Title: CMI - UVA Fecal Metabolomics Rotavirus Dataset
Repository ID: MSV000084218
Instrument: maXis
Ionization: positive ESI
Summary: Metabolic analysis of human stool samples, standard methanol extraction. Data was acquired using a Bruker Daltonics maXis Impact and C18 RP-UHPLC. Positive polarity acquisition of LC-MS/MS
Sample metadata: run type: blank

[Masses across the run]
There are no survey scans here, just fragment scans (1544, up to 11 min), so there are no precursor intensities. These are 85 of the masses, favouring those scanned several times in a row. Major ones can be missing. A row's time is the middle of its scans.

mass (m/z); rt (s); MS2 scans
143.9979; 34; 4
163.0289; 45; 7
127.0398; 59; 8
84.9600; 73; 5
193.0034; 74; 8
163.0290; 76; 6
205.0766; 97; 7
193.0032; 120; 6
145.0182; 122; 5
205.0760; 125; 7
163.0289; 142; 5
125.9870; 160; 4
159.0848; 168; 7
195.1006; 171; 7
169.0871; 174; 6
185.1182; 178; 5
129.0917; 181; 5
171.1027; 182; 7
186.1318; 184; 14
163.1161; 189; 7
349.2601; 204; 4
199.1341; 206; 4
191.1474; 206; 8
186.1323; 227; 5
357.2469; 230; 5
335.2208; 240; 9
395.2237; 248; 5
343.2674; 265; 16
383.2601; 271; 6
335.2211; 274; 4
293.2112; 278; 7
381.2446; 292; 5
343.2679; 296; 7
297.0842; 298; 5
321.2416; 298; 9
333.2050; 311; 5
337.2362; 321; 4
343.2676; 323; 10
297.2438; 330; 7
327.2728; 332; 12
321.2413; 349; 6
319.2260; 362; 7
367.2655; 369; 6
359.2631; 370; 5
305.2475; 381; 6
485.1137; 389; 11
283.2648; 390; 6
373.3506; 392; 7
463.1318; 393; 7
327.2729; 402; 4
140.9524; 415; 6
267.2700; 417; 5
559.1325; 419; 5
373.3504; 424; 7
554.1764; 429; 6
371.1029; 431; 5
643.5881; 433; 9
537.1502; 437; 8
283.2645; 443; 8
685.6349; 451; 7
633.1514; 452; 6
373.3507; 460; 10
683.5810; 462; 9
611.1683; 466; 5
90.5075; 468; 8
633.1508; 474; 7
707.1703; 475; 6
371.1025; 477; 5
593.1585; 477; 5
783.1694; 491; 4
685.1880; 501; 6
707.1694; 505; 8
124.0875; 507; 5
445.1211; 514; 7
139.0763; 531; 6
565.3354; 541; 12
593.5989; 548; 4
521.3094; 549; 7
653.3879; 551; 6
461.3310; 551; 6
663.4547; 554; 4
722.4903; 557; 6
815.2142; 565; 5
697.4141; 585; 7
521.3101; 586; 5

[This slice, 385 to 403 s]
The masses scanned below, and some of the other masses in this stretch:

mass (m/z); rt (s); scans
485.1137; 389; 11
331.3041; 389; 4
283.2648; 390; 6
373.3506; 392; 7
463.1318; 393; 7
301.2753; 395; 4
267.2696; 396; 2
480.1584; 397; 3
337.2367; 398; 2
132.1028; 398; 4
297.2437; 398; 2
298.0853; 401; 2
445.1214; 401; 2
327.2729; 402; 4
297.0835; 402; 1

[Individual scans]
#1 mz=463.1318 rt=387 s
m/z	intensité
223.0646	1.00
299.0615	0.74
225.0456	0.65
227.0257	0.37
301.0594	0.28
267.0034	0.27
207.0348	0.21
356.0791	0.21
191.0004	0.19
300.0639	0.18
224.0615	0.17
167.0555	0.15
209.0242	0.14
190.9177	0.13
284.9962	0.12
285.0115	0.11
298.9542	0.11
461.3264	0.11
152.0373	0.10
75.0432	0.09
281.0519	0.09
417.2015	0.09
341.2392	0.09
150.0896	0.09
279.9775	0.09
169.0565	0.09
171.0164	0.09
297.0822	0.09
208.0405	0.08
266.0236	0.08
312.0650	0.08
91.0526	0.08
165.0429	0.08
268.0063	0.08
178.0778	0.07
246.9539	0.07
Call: Reads as siloxane background ion. Estimated probability 0.97.

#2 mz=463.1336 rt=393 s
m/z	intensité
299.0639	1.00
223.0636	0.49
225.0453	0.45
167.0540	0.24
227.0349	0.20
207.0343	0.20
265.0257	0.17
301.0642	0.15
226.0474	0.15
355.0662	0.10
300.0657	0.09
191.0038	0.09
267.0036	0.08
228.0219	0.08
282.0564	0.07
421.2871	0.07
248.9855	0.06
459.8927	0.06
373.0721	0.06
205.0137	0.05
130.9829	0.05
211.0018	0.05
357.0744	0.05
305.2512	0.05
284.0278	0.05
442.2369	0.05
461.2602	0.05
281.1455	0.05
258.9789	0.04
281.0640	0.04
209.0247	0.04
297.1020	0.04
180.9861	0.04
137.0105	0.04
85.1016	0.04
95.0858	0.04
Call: Reads as siloxane background ion. Estimated probability 0.92.

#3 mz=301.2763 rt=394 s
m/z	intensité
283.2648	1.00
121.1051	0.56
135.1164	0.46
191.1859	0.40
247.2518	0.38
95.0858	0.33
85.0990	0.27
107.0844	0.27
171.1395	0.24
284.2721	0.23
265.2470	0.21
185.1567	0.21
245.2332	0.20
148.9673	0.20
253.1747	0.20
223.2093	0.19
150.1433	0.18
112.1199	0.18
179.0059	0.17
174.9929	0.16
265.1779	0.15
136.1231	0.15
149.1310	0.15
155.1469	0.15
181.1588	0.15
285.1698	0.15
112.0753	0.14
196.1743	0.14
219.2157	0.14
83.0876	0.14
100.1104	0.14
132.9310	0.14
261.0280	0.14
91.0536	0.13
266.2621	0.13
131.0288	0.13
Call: Tentative composition C18H37O3+. Much of the strong signal is not assigned to this ion.

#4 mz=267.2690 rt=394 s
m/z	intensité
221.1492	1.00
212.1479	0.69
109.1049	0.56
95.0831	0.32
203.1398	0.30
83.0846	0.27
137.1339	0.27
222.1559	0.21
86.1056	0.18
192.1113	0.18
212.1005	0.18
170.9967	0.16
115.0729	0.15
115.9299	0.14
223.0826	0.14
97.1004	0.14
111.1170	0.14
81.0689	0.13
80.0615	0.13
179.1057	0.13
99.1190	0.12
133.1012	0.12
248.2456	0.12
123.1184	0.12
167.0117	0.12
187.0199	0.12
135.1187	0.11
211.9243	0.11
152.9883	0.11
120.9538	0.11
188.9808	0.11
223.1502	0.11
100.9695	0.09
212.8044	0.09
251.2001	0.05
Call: Tentative composition C18H35O+. Much of the strong signal is not assigned to this ion.

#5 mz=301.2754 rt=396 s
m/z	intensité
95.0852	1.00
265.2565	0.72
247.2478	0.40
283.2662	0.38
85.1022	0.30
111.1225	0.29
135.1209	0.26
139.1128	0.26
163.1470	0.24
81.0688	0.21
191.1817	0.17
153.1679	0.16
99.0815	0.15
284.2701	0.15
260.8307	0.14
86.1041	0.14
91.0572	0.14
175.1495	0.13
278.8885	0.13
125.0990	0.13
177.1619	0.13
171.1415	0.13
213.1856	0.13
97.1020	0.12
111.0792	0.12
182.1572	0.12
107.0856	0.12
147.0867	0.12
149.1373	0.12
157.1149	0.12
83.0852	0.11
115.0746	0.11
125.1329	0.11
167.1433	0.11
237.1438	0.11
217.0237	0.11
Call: The ion is C18H37O3+.

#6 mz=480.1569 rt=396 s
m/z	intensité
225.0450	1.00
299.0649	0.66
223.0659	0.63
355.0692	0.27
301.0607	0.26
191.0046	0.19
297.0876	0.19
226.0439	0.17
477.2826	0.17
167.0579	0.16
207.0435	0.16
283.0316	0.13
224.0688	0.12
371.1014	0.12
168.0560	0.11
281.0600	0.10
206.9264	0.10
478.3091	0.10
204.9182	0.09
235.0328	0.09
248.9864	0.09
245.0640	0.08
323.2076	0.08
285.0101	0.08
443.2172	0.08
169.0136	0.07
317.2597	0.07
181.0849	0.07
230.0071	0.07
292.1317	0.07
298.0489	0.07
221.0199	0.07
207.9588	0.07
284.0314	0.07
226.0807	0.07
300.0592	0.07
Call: Reads as siloxane background ion. Estimated probability 0.82.

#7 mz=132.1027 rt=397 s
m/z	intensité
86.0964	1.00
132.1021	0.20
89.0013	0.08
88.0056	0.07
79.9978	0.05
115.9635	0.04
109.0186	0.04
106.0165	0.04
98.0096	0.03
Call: [M+H]+ of C6H13NO2; a weak lead is Leucine, CC(C)CC(N)C(=O)O or something close to it. Estimated probability 0.65.
Peaks:
m/z 86.0964 C5H12N+ (CH2O2 lost)
m/z 132.1021 precursor

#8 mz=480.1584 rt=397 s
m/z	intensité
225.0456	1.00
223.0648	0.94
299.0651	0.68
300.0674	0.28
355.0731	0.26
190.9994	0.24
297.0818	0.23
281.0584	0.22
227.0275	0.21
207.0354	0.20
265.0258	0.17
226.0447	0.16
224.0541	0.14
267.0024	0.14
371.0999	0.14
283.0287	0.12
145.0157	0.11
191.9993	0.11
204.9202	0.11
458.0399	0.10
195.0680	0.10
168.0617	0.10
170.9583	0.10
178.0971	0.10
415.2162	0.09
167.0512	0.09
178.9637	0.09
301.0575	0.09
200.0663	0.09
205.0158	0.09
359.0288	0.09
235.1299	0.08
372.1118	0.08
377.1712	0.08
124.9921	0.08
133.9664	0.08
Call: Reads as siloxane background ion. Estimated probability 0.72.

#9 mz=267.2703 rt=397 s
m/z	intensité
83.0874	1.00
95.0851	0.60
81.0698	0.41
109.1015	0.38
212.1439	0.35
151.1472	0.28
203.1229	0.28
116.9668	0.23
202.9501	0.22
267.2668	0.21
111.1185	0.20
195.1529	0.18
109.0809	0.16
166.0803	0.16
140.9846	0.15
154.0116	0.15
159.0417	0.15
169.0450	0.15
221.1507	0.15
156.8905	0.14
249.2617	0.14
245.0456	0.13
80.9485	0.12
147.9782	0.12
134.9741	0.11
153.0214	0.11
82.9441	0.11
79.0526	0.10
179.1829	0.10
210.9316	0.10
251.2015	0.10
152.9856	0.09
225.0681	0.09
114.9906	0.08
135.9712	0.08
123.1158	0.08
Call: Tentative composition C18H35O+. Much of the strong signal is not assigned to this ion.

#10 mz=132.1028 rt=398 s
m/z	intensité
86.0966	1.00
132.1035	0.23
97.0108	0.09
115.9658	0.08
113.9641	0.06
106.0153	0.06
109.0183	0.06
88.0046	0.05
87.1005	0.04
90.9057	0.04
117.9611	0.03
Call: [M+H]+ of C6H13NO2; a weak lead is Leucine, CC(C)CC(N)C(=O)O or something close to it. Estimated probability 0.51.
Peaks:
m/z 86.0966 C5H12N+ (CH2O2 lost)
m/z 132.1035 precursor

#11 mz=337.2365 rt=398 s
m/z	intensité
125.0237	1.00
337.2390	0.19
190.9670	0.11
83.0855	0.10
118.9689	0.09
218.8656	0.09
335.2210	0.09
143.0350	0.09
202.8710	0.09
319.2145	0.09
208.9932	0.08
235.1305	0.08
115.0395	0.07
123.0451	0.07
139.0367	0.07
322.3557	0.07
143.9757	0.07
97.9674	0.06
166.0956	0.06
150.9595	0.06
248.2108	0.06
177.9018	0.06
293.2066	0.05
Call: Small ions: 123.0451 C7H7O2+, 115.0395 C5H7O3+, 83.0855 C6H11+. Formula candidates: C20H33O4+, score 0.17. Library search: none.

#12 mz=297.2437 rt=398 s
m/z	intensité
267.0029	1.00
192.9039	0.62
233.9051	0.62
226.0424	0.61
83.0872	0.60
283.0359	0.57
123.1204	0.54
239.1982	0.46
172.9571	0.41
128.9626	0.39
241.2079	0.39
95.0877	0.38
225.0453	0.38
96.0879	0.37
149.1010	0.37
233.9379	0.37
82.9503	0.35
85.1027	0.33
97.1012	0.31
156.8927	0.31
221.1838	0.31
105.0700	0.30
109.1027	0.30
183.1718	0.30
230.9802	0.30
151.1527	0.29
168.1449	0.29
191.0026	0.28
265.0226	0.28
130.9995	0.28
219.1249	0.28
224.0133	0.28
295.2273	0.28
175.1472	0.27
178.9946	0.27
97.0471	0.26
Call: Tentative composition C18H33O3+. Much of the strong signal is not assigned to this ion.

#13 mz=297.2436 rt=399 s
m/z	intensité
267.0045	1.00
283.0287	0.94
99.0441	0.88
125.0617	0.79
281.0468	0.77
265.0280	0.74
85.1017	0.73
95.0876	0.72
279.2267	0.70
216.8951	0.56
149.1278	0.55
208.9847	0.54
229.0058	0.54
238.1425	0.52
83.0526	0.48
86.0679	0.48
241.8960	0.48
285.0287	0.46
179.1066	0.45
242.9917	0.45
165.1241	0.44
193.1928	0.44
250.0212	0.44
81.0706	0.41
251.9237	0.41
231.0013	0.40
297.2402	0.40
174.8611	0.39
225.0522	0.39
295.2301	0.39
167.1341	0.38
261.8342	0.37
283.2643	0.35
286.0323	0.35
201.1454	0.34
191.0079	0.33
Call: Tentative composition C18H33O3+. Much of the strong signal is not assigned to this ion.

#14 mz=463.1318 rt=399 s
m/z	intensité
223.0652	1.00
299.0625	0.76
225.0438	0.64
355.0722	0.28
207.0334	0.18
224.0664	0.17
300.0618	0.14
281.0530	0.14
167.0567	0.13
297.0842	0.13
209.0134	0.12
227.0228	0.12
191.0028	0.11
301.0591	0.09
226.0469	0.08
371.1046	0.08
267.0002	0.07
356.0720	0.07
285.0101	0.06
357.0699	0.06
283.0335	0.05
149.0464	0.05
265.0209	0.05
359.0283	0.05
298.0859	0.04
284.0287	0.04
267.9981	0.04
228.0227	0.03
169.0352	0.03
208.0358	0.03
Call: Formula: undetermined. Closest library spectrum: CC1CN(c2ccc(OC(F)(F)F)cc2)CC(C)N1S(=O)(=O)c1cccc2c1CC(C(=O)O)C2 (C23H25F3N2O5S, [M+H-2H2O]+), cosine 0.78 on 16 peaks; too weak to name it.

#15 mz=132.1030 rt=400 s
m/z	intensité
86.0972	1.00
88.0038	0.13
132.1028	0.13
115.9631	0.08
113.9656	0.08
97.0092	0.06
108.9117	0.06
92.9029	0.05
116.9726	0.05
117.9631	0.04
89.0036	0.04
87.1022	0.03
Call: C6H14NO2+; most likely C6H13NO2 as [M+H]+. No structure assigned. A better scan would help confirm this. Estimated probability 0.88.
Peaks:
m/z 86.0972 C5H12N+ (CH2O2 lost)
m/z 132.1028 precursor
Candidates for C6H13NO2 [M+H]+, with the chance of each:
0.11 Leucine, CC(C)CC(N)C(=O)O
0.05 Isoleucine, CCC(C)C(N)C(=O)O
0.03 Norleucine, CCCCC(N)C(=O)O
0.81 not listed

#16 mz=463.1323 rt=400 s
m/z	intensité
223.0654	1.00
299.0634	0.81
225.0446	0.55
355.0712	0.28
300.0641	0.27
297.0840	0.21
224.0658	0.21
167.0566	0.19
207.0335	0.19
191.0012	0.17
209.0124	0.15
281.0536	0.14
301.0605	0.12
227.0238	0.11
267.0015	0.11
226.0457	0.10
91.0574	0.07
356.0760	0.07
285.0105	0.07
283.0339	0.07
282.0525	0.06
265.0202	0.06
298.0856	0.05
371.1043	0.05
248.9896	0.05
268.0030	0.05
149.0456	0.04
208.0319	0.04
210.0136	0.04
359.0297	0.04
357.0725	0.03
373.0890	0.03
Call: Formula: undetermined. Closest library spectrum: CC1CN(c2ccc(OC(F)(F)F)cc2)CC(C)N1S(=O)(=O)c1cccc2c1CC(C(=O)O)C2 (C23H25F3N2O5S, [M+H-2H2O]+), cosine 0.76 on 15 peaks; too weak to name it.

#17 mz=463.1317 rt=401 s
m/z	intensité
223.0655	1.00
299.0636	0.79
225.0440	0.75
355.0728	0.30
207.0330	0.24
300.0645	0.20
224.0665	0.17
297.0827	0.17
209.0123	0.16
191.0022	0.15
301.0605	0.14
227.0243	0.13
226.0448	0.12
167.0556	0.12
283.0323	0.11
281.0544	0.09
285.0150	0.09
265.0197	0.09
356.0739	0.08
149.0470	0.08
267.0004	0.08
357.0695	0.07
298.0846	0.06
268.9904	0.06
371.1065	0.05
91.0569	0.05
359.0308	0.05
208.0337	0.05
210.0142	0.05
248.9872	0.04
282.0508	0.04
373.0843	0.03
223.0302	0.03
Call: Reads as siloxane background ion. Estimated probability 0.92.

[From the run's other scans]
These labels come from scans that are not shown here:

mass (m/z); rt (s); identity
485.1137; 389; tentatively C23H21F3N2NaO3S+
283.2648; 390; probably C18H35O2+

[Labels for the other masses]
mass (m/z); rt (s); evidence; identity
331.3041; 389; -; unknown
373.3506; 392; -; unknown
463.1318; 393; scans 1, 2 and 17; probably a siloxane background ion
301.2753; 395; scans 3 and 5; tentatively C18H37O3+ (the spectrum may be mixed)
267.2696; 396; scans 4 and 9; tentatively C18H35O+ (the spectrum may be mixed)
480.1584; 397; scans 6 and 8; probably a siloxane background ion
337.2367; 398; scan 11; unknown
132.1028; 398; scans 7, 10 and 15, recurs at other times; tentatively Leucine or an isomer, C6H13NO2 [M+H]+ (perhaps background, or a peak's tail)
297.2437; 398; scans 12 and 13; tentatively C18H33O3+ (the spectrum may be mixed)
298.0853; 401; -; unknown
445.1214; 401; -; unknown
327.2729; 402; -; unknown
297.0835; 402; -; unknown